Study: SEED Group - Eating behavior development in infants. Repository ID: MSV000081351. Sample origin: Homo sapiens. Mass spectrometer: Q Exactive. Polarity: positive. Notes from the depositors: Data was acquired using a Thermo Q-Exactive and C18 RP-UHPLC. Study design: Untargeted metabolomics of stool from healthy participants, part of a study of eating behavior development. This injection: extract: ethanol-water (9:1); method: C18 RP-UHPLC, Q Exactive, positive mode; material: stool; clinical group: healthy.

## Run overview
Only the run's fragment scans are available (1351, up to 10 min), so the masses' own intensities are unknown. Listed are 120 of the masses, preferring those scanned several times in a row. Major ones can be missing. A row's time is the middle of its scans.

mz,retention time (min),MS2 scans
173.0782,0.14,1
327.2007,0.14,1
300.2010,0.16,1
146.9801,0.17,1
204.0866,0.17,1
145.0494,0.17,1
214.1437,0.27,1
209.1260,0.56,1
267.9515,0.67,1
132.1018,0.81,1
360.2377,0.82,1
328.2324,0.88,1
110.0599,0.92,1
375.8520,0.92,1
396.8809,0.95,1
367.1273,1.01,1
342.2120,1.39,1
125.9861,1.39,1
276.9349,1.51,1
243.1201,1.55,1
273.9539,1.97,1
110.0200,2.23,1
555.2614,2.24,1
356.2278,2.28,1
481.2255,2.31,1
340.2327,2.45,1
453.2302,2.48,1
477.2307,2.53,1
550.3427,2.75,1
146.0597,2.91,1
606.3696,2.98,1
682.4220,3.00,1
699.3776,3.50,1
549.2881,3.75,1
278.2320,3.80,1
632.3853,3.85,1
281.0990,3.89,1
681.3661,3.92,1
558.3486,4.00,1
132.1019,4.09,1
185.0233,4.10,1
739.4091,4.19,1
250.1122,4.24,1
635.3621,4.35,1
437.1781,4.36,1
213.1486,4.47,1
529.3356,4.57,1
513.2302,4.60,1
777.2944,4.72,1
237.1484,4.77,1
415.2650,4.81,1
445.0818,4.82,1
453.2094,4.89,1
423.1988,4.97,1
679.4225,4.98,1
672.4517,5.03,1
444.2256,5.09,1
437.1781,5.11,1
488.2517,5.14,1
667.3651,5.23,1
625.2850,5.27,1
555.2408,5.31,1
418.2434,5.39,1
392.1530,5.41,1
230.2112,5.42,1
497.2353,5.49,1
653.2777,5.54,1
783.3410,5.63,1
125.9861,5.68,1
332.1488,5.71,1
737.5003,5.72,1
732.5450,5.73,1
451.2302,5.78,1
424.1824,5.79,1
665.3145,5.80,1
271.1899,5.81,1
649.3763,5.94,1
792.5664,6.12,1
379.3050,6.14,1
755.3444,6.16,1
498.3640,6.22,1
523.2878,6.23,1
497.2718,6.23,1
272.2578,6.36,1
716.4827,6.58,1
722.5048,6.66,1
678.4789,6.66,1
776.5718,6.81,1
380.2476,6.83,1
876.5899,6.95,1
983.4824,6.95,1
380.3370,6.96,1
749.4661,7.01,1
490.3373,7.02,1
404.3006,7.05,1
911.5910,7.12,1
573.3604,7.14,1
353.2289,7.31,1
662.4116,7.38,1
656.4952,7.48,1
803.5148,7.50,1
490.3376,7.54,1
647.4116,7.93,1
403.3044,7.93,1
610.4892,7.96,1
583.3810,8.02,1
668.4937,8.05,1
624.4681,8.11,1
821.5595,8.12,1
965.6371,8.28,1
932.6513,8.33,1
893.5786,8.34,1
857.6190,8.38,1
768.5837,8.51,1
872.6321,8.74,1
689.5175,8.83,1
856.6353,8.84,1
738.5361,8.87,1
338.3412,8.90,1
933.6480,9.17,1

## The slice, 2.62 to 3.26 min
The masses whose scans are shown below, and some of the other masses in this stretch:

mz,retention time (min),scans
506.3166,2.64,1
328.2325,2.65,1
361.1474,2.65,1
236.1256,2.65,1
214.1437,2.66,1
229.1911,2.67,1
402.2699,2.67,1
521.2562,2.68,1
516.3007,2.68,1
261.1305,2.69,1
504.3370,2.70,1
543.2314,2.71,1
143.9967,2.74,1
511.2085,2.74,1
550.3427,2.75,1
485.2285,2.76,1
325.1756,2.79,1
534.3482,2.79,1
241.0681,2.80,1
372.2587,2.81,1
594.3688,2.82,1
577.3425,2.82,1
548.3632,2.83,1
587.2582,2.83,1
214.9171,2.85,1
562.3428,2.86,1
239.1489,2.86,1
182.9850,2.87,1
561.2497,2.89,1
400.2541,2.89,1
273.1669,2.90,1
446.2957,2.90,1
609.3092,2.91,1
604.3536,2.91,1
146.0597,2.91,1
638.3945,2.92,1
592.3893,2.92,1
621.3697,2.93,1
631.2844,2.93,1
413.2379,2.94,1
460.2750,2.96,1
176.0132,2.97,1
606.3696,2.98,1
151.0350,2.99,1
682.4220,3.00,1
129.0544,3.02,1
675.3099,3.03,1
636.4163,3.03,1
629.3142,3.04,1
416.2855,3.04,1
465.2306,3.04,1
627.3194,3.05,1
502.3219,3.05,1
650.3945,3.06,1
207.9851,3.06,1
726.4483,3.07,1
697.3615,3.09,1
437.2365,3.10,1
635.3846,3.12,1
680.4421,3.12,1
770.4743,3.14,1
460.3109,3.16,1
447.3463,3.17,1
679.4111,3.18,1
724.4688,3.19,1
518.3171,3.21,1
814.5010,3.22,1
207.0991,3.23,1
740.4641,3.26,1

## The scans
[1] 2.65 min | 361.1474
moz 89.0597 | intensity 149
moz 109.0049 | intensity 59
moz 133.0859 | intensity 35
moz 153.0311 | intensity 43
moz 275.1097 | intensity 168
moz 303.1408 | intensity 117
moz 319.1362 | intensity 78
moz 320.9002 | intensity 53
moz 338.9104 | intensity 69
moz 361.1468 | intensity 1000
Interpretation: Ion formula probably C14H26NaO9+.
Structure candidates for C14H26O9 [M+Na]+, most likely first:
- CC(=O)OCCOCCOCCOCCOCCOCC(=O)O 52%
- not listed 48%
Peaks:
- m/z 89.0597 C4H9O2+
- m/z 275.1097 C10H20NaO7+ loss of C4H6O2
- m/z 303.1408 C12H24NaO7+ loss of C2H2O2
- m/z 319.1362 C12H24NaO8+ loss of C2H2O
- m/z 361.1468 precursor

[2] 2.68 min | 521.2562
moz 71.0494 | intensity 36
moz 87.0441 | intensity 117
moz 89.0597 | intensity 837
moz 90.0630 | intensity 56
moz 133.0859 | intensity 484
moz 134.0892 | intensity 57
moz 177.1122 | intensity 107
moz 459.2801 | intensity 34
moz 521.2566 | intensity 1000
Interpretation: Ion C22H42NaO12+, likely [M+Na]+ of C22H42O12; structure open. This ion alone may not settle the call.
Peaks:
- m/z 71.0494 C4H7O+
- m/z 87.0441 C4H7O2+
- m/z 89.0597 C4H9O2+
- m/z 177.1122 C8H17O4+
- m/z 521.2566 precursor

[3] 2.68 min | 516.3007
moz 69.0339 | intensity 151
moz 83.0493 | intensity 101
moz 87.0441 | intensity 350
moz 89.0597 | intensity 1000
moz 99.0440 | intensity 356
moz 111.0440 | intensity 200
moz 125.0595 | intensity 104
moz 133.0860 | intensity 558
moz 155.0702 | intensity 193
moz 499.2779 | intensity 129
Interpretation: Elutes with scan 2, and the two masses fit one molecule, C22H42O12, as [M+Na]+ there and [M+NH4]+ here. So this ion is probably C22H46NO12+.
Structure candidates for C22H42O12 [M+NH4]+, most likely first:
- OCCOCCOCCOCCOC1COC2C(OCCOCCOCCOCCO)COC12 28%
- O=C(CCCCC(=O)OCCOCCOCCOCCO)OCCOCCOCCOCCO 6%
- OCCOCCOCCOCCOCCOC1COC2C(OCCOCCOCCO)COC12 (in silico) 3%
- not listed 63%
Peaks:
- m/z 69.0339 C4H5O+
- m/z 83.0493 C5H7O+
- m/z 87.0441 C4H7O2+
- m/z 89.0597 C4H9O2+
- m/z 99.0440 C5H7O2+
- m/z 111.0440 C6H7O2+
- m/z 125.0595 C7H9O2+
- m/z 155.0702 C8H11O3+

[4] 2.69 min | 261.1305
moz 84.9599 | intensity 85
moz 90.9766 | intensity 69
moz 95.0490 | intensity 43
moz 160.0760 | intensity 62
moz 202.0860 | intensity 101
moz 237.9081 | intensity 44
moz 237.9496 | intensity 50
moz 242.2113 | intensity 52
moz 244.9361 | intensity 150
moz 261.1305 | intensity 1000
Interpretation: Ion formula C10H22NaO6+; adduct and structure open. This ion alone may not settle the call.

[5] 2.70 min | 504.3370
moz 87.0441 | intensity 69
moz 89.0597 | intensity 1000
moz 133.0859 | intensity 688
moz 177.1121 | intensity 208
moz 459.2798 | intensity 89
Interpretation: [M+NH4]+ of C22H46O11; best candidate, uncertain: CCOCCOCCOCCOCCOCCOCCOCCOCCOCCOCCO. Likely class: Organooxygen compounds.
Structure candidates for C22H46O11 [M+NH4]+, most likely first:
- CCOCCOCCOCCOCCOCCOCCOCCOCCOCCOCCO 64%
- OCCOCCOCCOCCOCCCCOCCOCCOCCOCCOCCO 3%
- not listed 33%
Peaks:
- m/z 87.0441 C4H7O2+
- m/z 89.0597 C4H9O2+
- m/z 177.1121 C8H17O4+
- m/z 459.2798 C20H43O11+ loss of C2H7N

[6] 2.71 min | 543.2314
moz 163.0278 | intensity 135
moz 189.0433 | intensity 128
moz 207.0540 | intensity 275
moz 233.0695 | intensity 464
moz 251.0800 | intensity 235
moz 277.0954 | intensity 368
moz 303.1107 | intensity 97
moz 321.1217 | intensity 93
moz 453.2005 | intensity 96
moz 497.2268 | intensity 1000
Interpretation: Ion formula probably C26H36N2NaO9+. This ion alone may not settle the call.
Peaks:
- m/z 233.0695 C13H10N2NaO+
- m/z 251.0800 C13H12N2NaO2+
- m/z 277.0954 C15H14N2NaO2+
- m/z 303.1107 C17H16N2NaO2+
- m/z 321.1217 C17H18N2NaO3+
- m/z 497.2268 C25H34N2NaO7+ loss of CH2O2

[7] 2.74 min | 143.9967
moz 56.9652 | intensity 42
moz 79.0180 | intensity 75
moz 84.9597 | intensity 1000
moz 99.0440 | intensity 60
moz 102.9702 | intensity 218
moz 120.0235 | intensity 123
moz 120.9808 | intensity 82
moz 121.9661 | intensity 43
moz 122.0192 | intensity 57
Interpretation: Likely inorganic or metal-containing ion.

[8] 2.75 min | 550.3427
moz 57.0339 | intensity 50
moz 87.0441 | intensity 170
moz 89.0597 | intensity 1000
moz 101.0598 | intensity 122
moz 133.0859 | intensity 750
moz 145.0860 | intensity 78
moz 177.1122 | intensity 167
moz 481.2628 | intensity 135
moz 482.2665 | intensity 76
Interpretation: Tentatively OCCOCCOCCOCC(COCCOCCO)(COCCOCCO)COCCOCCO or a related isomer (C23H48O13, [M+NH4]+).
Peaks:
- m/z 57.0339 C3H5O+
- m/z 87.0441 C4H7O2+
- m/z 89.0597 C4H9O2+
- m/z 101.0598 C5H9O2+
- m/z 145.0860 C7H13O3+
- m/z 177.1122 C8H17O4+

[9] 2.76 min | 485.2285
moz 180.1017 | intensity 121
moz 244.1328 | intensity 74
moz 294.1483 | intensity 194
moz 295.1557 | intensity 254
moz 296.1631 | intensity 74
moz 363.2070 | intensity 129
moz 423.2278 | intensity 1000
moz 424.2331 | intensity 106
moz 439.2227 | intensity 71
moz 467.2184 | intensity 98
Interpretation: Tentative formulas, best first: C26H33N2O7+, score 0.89. Top candidate: [M+H]+ of C26H32N2O7. Under C26H33N2O7+: assigned product ions: 467.2184 C26H31N2O6+, 439.2227 C25H31N2O5+, 423.2278 C25H31N2O4+, 363.2070 C23H27N2O2+, 296.1631 C19H22NO2+, 294.1483 C19H20NO2+, 244.1328 C15H18NO2+, 180.1017 C10H14NO2+.

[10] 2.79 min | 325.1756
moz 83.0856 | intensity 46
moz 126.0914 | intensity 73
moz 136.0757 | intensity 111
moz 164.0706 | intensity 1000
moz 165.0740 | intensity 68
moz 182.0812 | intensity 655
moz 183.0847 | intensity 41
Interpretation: Ion formula C16H25N2O5+; adduct and structure open. This scan alone may not settle the call.
Peaks:
- m/z 83.0856 C6H11+
- m/z 126.0914 C7H12NO+
- m/z 136.0757 C8H10NO+
- m/z 164.0706 C9H10NO2+
- m/z 182.0812 C9H12NO3+

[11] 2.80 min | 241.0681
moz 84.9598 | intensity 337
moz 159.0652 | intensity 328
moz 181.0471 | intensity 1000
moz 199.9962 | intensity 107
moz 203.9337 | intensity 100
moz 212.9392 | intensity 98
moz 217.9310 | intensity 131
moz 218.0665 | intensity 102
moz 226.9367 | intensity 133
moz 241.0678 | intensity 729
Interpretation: [M+Na]+ of C9H14O6; best candidate, uncertain: triacetin, CC(=O)OCC(COC(C)=O)OC(C)=O.
Structure candidates for C9H14O6 [M+Na]+, most likely first:
- triacetin, CC(=O)OCC(COC(C)=O)OC(C)=O 57%
- dimethyl 3-acetyloxypentanedioate, COC(=O)CC(CC(=O)OC)OC(C)=O 8%
- not listed 35%
Peaks:
- m/z 159.0652 C7H11O4+ loss of C2H3NaO2
- m/z 181.0471 C7H10NaO4+ loss of C2H4O2
- m/z 241.0678 precursor

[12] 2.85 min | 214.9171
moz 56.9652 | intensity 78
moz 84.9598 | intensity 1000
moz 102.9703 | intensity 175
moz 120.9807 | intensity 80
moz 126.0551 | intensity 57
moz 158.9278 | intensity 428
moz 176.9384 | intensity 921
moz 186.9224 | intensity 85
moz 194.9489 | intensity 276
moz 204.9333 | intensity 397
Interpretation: Likely inorganic or metal-containing ion.

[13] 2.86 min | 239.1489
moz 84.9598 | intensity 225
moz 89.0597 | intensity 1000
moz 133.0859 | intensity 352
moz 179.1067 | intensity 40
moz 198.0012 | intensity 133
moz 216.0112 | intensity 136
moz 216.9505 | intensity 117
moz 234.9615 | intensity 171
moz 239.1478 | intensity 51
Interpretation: Likely pentaethylene glycol, OCCOCCOCCOCCOCCO (C10H22O6, [M+H]+). Likely class: Organooxygen compounds.
Structure candidates for C10H22O6 [M+H]+, most likely first:
- pentaethylene glycol, OCCOCCOCCOCCOCCO 86%
- not listed 14%
Peaks:
- m/z 89.0597 C4H9O2+ (piece *CCOCCO)
- m/z 239.1478 precursor

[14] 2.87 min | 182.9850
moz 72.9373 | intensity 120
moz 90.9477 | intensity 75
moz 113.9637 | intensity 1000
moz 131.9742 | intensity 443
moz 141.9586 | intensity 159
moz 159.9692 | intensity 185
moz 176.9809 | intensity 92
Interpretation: Likely inorganic or metal-containing ion.

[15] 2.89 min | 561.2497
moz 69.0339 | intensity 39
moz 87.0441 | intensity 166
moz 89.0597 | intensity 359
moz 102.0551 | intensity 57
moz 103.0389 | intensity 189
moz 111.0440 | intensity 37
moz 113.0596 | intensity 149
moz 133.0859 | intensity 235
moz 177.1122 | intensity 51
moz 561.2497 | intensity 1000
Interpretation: Tentative formulas, best first: C21H41N2O15+, score 0.78. Under C21H41N2O15+: assigned ions: 177.1122 C8H17O4+, 113.0596 C6H9O2+, 111.0440 C6H7O2+, 103.0389 C4H7O3+, 102.0551 C4H8NO2+, 89.0597 C4H9O2+, 87.0441 C4H7O2+, 69.0339 C4H5O+.

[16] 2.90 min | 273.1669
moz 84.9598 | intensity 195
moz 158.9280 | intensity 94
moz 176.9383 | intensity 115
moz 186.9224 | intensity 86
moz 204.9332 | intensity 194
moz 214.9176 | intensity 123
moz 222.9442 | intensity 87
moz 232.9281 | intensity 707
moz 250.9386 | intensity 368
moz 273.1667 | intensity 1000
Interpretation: Likely inorganic or metal-containing ion.

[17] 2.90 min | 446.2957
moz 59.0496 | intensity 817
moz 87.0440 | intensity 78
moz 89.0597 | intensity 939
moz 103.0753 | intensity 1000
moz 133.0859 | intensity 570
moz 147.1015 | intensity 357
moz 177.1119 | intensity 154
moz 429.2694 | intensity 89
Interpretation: Likely nonaethylene glycol monomethyl ether, COCCOCCOCCOCCOCCOCCOCCOCCOCCO (C19H40O10, [M+NH4]+). Likely class: Organooxygen compounds.
Structure candidates for C19H40O10 [M+NH4]+, most likely first:
- nonaethylene glycol monomethyl ether, COCCOCCOCCOCCOCCOCCOCCOCCOCCO 74%
- not listed 26%
Peaks:
- m/z 59.0496 C3H7O+
- m/z 87.0440 C4H7O2+
- m/z 89.0597 C4H9O2+
- m/z 103.0753 C5H11O2+ (piece *CCOCCOC)
- m/z 147.1015 C7H15O3+ (piece *CCOCCOCCOC)
- m/z 177.1119 C8H17O4+
- m/z 429.2694 C19H41O10+ loss of NH3

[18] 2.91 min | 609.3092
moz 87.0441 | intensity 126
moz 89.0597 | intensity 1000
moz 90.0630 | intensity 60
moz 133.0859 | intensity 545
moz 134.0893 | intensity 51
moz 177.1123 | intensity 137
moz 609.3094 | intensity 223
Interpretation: Ion C26H50NaO14+, likely [M+Na]+ of C26H50O14; structure open. This ion alone may not settle the call.
Peaks:
- m/z 87.0441 C4H7O2+
- m/z 89.0597 C4H9O2+
- m/z 177.1123 C8H17O4+
- m/z 609.3094 precursor

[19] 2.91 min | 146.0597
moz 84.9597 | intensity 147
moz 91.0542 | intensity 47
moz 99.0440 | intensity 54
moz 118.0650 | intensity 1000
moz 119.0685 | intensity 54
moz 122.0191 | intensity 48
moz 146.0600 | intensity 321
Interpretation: Ion formula C9H8NO+; adduct and structure open. This scan alone may not settle the call.
Peaks:
- m/z 91.0542 C7H7+ loss of C2HNO
- m/z 118.0650 C8H8N+ loss of CO
- m/z 146.0600 precursor

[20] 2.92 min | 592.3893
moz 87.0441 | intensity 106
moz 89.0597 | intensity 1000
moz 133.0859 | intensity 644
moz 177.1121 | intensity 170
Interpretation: Ion C26H58NO13+, likely [M+NH4]+ of C26H54O13; structure open. Likely class: Organooxygen compounds.
Structure candidates for C26H54O13 [M+NH4]+, most likely first:
- CCOCCOCCOCCOCCOCCOCCOCCOCCOCCOCCOCCOCCO 43%
- OCCOCCOCCOCCOCCOCCCCOCCOCCOCCOCCOCCOCCO 5%
- not listed 52%
Peaks:
- m/z 87.0441 C4H7O2+
- m/z 89.0597 C4H9O2+
- m/z 177.1121 C8H17O4+

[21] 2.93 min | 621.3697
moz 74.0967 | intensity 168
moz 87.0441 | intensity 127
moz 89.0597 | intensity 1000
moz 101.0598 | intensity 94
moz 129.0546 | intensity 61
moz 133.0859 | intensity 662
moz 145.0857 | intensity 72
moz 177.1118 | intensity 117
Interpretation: Ion formula probably C27H57O15+.
Peaks:
- m/z 87.0441 C4H7O2+
- m/z 89.0597 C4H9O2+
- m/z 101.0598 C5H9O2+
- m/z 129.0546 C6H9O3+
- m/z 145.0857 C7H13O3+
- m/z 177.1118 C8H17O4+

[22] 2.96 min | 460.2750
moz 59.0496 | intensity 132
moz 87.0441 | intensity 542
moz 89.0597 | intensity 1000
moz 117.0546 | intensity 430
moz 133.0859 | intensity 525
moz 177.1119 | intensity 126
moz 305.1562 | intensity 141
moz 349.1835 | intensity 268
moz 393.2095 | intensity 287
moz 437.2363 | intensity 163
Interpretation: Tentatively COC(=O)COCCOCCOCCOCCOCCOCCOCCOCCO or a related isomer (C19H38O11, [M+NH4]+).
Structure candidates for C19H38O11 [M+NH4]+, most likely first:
- COC(=O)COCCOCCOCCOCCOCCOCCOCCOCCO 38%
- O=C(O)CCOCCOCCOCCOCCOCCOCCOCCOCCO 17%
- not listed 45%
Peaks:
- m/z 59.0496 C3H7O+
- m/z 87.0441 C4H7O2+
- m/z 89.0597 C4H9O2+
- m/z 117.0546 C5H9O3+
- m/z 177.1119 C8H17O4+

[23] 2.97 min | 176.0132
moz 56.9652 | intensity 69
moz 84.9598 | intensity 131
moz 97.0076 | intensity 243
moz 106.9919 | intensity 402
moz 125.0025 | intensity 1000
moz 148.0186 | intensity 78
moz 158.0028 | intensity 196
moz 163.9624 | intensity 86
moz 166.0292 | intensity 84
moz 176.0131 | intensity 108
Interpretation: Likely calcium adduct ion: CaC6H6N3O+.

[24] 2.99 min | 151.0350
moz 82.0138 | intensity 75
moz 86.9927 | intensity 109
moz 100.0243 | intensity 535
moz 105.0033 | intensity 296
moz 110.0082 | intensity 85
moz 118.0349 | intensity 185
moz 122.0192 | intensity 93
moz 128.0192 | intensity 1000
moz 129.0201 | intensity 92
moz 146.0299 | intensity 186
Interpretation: Likely magnesium adduct ion: MgC5H7N2O2+. This scan alone may not settle the call.

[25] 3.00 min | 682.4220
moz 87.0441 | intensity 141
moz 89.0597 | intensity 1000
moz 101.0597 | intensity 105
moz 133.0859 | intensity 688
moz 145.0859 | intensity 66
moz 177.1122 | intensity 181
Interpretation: Ion C29H64NO16+, likely [M+NH4]+ of C29H60O16; structure open.
Structure candidates for C29H60O16 [M+NH4]+, most likely first:
- OCCOCCOCCOCCOCCOCCOCCOCC(O)COCCOCCOCCOCCOCCOCCO (in silico) 9%
- COC(O)COCCOCCOCCOCCOCCOCCOCCOCCOCCOCCOCCOCCOCCO 5%
- OCCOCCOCCOCCOCCOCCOCC(O)CC(O)COCCOCCOCCOCCOCCOCCO (in silico) 3%
- not listed 83%
Peaks:
- m/z 87.0441 C4H7O2+
- m/z 89.0597 C4H9O2+
- m/z 101.0597 C5H9O2+
- m/z 145.0859 C7H13O3+
- m/z 177.1122 C8H17O4+

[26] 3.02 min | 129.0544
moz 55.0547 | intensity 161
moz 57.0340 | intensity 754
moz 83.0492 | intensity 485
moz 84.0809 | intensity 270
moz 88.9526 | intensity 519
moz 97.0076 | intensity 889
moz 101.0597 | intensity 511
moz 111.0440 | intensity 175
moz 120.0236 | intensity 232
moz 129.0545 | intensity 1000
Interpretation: Precursor loses H2O to 111.0440, CO to 101.0597, CH2O2 to 83.0492, C2H2O3 to 55.0547. Low-mass fragments fit 111.0440 C6H7O2+, 101.0597 C5H9O2+, 83.0492 C5H7O+, 57.0340 C3H5O+, 55.0547 C4H7+.

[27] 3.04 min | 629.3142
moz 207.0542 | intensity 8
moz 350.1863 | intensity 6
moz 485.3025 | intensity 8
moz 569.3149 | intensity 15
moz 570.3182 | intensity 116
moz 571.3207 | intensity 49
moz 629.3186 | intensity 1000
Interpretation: Ion formula probably C26H52NaO15+. What was isolated is the M+2 isotope of that ion.

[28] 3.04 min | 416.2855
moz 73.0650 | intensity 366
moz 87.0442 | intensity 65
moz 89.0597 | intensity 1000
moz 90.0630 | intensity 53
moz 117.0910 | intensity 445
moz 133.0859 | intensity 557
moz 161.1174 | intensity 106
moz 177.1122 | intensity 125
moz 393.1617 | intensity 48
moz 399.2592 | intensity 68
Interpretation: Likely 3,6,9,12,15,18,21,24-octaoxahexacosan-1-ol, CCOCCOCCOCCOCCOCCOCCOCCOCCO (C18H38O9, [M+NH4]+). Likely class: Organooxygen compounds.
Structure candidates for C18H38O9 [M+NH4]+, most likely first:
- 3,6,9,12,15,18,21,24-octaoxahexacosan-1-ol, CCOCCOCCOCCOCCOCCOCCOCCOCCO 74%
- not listed 26%
Peaks:
- m/z 73.0650 C4H9O+ (piece *CCOCC)
- m/z 87.0442 C4H7O2+
- m/z 89.0597 C4H9O2+
- m/z 117.0910 C6H13O2+ (piece *CCOCCOCC)
- m/z 161.1174 C8H17O3+ (piece *CCOCCOCCOCC)
- m/z 177.1122 C8H17O4+
- m/z 399.2592 C18H39O9+ loss of NH3

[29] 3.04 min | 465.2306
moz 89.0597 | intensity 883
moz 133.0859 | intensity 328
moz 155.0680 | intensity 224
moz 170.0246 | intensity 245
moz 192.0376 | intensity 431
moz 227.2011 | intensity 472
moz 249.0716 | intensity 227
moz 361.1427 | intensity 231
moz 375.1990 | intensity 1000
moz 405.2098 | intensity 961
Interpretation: Ion C19H38NaO11+, likely [M+Na]+ of C19H38O11; structure open. This ion alone may not settle the call.
Peaks:
- m/z 89.0597 C4H9O2+
- m/z 155.0680 C6H12NaO3+
- m/z 227.2011 C14H27O2+
- m/z 375.1990 C16H32NaO8+ loss of C3H6O3
- m/z 405.2098 C17H34NaO9+ loss of C2H4O2

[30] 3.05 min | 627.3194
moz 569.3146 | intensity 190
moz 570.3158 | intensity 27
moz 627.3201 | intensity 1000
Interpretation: Ion formula probably C26H52NaO15+. This scan alone may not settle the call.

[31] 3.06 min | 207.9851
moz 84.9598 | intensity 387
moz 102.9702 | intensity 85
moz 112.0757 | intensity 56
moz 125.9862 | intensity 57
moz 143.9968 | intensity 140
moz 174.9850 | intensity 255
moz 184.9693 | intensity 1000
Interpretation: Likely inorganic or metal-containing ion.

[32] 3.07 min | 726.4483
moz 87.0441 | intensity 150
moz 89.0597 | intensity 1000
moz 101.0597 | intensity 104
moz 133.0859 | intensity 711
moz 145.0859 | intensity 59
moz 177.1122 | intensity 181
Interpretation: Ion C31H68NO17+, likely [M+NH4]+ of C31H64O17; structure open. Likely class: Glycerolipids.
Structure candidates for C31H64O17 [M+NH4]+, most likely first:
- OCCOCCOCCOCCOCCOCCOCCOCC(O)COCCOCCOCCOCCOCCOCCOCCO (in silico) 7%
- OCCOCCOCCOCCOCCOCCOCCOCCOCC(O)COCCOCCOCCOCCOCCOCCO (in silico) 3%
- not listed 90%
Peaks:
- m/z 87.0441 C4H7O2+
- m/z 89.0597 C4H9O2+
- m/z 101.0597 C5H9O2+
- m/z 145.0859 C7H13O3+
- m/z 177.1122 C8H17O4+

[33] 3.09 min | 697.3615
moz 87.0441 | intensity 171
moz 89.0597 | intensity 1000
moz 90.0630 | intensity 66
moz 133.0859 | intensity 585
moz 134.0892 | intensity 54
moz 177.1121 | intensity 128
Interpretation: Ion formula probably C32H57O16+. This scan alone may not settle the call.
Peaks:
- m/z 87.0441 C4H7O2+
- m/z 89.0597 C4H9O2+
- m/z 177.1121 C8H17O4+

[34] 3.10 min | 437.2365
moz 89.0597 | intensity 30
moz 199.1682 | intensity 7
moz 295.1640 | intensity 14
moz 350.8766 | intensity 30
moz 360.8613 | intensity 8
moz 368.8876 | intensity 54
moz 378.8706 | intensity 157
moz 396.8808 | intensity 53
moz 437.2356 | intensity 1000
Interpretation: Ion formula C18H38NaO10+; adduct and structure open. This ion alone may not settle the call.

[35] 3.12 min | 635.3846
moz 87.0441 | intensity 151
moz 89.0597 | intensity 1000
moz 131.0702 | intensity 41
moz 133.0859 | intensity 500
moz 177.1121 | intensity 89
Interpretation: Likely HO-PEG14-OH, OCCOCCOCCOCCOCCOCCOCCOCCOCCOCCOCCOCCOCCOCCO (C28H58O15, [M+H]+). Likely class: Organooxygen compounds.
Structure candidates for C28H58O15 [M+H]+, most likely first:
- HO-PEG14-OH, OCCOCCOCCOCCOCCOCCOCCOCCOCCOCCOCCOCCOCCOCCO 83%
- not listed 17%
Peaks:
- m/z 87.0441 C4H7O2+
- m/z 89.0597 C4H9O2+ (piece *CCOCCO)
- m/z 131.0702 C6H11O3+
- m/z 177.1121 C8H17O4+ (piece *CCOCCOCCOCCO)

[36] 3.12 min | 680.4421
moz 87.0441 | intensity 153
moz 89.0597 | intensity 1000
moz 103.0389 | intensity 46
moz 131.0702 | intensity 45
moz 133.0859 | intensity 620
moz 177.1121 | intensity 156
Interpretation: Ion C30H66NO15+, likely [M+NH4]+ of C30H62O15; structure open. Likely class: Organooxygen compounds.
Structure candidates for C30H62O15 [M+NH4]+, most likely first:
- CCOCCOCCOCCOCCOCCOCCOCCOCCOCCOCCOCCOCCOCCOCCO 43%
- OCCOCCOCCOCCOCCOCCOCCCCOCCOCCOCCOCCOCCOCCOCCO 17%
- not listed 40%
Peaks:
- m/z 87.0441 C4H7O2+
- m/z 89.0597 C4H9O2+
- m/z 103.0389 C4H7O3+
- m/z 131.0702 C6H11O3+
- m/z 177.1121 C8H17O4+

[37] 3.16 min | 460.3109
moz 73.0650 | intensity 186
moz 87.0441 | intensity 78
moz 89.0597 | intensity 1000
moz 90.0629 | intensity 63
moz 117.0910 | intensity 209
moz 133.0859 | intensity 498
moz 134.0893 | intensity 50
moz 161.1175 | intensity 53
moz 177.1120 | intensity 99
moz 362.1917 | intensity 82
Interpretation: Likely PEG-10EO, CCOCCOCCOCCOCCOCCOCCOCCOCCOCCO (C20H42O10, [M+NH4]+). Likely class: Organooxygen compounds.
Structure candidates for C20H42O10 [M+NH4]+, most likely first:
- PEG-10EO, CCOCCOCCOCCOCCOCCOCCOCCOCCOCCO 73%
- not listed 27%
Peaks:
- m/z 73.0650 C4H9O+ (piece *CCOCC)
- m/z 87.0441 C4H7O2+
- m/z 89.0597 C4H9O2+
- m/z 117.0910 C6H13O2+ (piece *CCOCCOCC)
- m/z 161.1175 C8H17O3+ (piece *CCOCCOCCOCC)
- m/z 177.1120 C8H17O4+

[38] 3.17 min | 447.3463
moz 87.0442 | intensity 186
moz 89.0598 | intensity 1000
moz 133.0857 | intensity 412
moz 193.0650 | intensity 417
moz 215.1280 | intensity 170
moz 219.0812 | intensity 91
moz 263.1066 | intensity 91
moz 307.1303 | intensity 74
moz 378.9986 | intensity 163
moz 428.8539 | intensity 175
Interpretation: Ion formula probably C28H47O4+.
Peaks:
- m/z 87.0442 C4H7O2+
- m/z 215.1280 C11H19O4+

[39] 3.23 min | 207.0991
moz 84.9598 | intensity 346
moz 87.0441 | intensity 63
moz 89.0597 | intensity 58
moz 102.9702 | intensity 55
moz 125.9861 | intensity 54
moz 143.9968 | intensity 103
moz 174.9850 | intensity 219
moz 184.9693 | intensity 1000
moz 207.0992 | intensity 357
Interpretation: Ion formula probably C10H16NaO3+. This ion alone may not settle the call. Much of the strong signal is not assigned to this ion.

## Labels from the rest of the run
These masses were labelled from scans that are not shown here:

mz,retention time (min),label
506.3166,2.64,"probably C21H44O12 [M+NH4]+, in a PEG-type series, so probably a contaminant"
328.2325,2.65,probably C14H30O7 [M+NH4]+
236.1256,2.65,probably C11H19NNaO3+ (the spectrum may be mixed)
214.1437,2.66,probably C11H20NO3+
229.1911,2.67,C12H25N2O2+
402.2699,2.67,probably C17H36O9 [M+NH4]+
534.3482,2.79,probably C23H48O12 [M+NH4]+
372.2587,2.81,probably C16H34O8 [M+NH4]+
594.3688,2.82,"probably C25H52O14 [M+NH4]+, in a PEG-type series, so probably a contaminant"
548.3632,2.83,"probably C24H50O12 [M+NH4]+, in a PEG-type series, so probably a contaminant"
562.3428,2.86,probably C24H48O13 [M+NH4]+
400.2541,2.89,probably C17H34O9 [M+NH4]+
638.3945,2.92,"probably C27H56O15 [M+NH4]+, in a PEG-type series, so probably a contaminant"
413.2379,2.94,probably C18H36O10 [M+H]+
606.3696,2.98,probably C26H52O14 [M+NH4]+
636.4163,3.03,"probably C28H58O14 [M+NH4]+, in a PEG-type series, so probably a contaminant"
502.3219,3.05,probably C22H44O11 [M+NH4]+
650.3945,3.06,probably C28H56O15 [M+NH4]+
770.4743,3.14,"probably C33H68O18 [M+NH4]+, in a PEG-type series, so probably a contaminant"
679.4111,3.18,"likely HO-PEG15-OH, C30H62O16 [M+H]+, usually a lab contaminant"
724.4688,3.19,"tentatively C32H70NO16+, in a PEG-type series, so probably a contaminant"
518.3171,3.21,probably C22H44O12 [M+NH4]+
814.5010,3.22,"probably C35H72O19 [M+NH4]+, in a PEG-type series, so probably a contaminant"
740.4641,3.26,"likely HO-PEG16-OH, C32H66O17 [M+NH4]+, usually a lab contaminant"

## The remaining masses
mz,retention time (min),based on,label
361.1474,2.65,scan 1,tentatively C14H26NaO9+
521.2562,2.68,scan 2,probably C22H42O12 [M+Na]+
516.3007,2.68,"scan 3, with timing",probably [M+NH4]+ of the molecule that gives 521.2562 (C22H42O12)
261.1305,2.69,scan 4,probably C10H22NaO6+
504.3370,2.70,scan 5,"tentatively CCOCCOCCOCCOCCOCCOCCOCCOCCOCCOCCO, C22H46O11 [M+NH4]+, usually a lab contaminant"
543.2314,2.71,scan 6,tentatively C26H36N2NaO9+
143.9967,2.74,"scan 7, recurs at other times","probably an inorganic or metal-containing ion (perhaps background, or a peak's tail)"
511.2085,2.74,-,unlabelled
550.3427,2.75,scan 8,"tentatively OCCOCCOCCOCC(COCCOCCO)(COCCOCCO)COCCOCCO or an isomer, C23H48O13 [M+NH4]+, usually a lab contaminant"
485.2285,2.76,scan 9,unlabelled
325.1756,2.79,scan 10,probably C16H25N2O5+
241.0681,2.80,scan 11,"tentatively triacetin, C9H14O6 [M+Na]+"
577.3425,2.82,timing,"probably [M+H]+ of the molecule that gives 594.3688 (C25H52O14), in a PEG-type series, so probably a contaminant"
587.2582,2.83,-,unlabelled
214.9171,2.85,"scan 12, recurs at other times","probably an inorganic or metal-containing ion (perhaps background, or a peak's tail)"
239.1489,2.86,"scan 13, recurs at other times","likely pentaethylene glycol, C10H22O6 [M+H]+, usually a lab contaminant (perhaps background, or a peak's tail)"
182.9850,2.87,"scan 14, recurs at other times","probably an inorganic or metal-containing ion (perhaps background, or a peak's tail)"
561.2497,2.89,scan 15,unlabelled
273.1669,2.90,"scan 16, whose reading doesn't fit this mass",unlabelled
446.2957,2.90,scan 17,"likely nonaethylene glycol monomethyl ether, C19H40O10 [M+NH4]+, usually a lab contaminant"
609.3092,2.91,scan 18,probably C26H50O14 [M+Na]+
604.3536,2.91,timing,probably [M+NH4]+ of the molecule that gives 609.3092 (C26H50O14)
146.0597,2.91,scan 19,probably C9H8NO+
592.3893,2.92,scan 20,"probably C26H54O13 [M+NH4]+, in a PEG-type series, so probably a contaminant"
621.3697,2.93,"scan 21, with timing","probably [M+H]+ of the molecule that gives 638.3945 (C27H56O15), in a PEG-type series, so probably a contaminant"
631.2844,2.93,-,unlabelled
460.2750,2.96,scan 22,"tentatively COC(=O)COCCOCCOCCOCCOCCOCCOCCOCCO or an isomer, C19H38O11 [M+NH4]+, usually a lab contaminant"
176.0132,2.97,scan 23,probably a calcium adduct ion
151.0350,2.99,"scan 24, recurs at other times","probably a magnesium adduct ion (perhaps background, or a peak's tail)"
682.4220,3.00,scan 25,"probably C29H60O16 [M+NH4]+, in a PEG-type series, so probably a contaminant"
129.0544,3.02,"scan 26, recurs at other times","unlabelled (perhaps background, or a peak's tail)"
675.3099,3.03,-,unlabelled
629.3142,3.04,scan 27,perhaps an isotope peak of C26H52NaO15+
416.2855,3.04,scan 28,"likely 3,6,9,12,15,18,21,24-octaoxahexacosan-1-ol, C18H38O9 [M+NH4]+, usually a lab contaminant"
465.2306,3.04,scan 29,probably C19H38O11 [M+Na]+
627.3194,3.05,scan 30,tentatively C26H52NaO15+
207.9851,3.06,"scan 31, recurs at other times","probably an inorganic or metal-containing ion (perhaps background, or a peak's tail)"
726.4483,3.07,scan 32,"probably C31H64O17 [M+NH4]+, in a PEG-type series, so probably a contaminant"
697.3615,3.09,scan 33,tentatively C32H57O16+
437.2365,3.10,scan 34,probably C18H38NaO10+
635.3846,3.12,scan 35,"likely HO-PEG14-OH, C28H58O15 [M+H]+, usually a lab contaminant"
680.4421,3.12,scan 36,"probably C30H62O15 [M+NH4]+, in a PEG-type series, so probably a contaminant"
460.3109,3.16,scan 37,"likely PEG-10EO, C20H42O10 [M+NH4]+, usually a lab contaminant"
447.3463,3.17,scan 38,tentatively C28H47O4+
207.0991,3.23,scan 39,tentatively C10H16NaO3+ (the spectrum may be mixed)

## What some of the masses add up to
- At 2.68 min, 2 masses probably come from one molecule, C22H42O12: 521.2562 [M+Na]+ and 516.3007 [M+NH4]+.
- At 2.82 min, 2 masses probably come from one molecule, C25H52O14, in a PEG-type series, so probably a contaminant: 594.3688 [M+NH4]+ and 577.3425 [M+H]+.
- At 2.91 min, 2 masses probably come from one molecule, C26H50O14: 609.3092 [M+Na]+ and 604.3536 [M+NH4]+.
- At 2.92 min, 2 masses probably come from one molecule, C27H56O15, in a PEG-type series, so probably a contaminant: 638.3945 [M+NH4]+ and 621.3697 [M+H]+.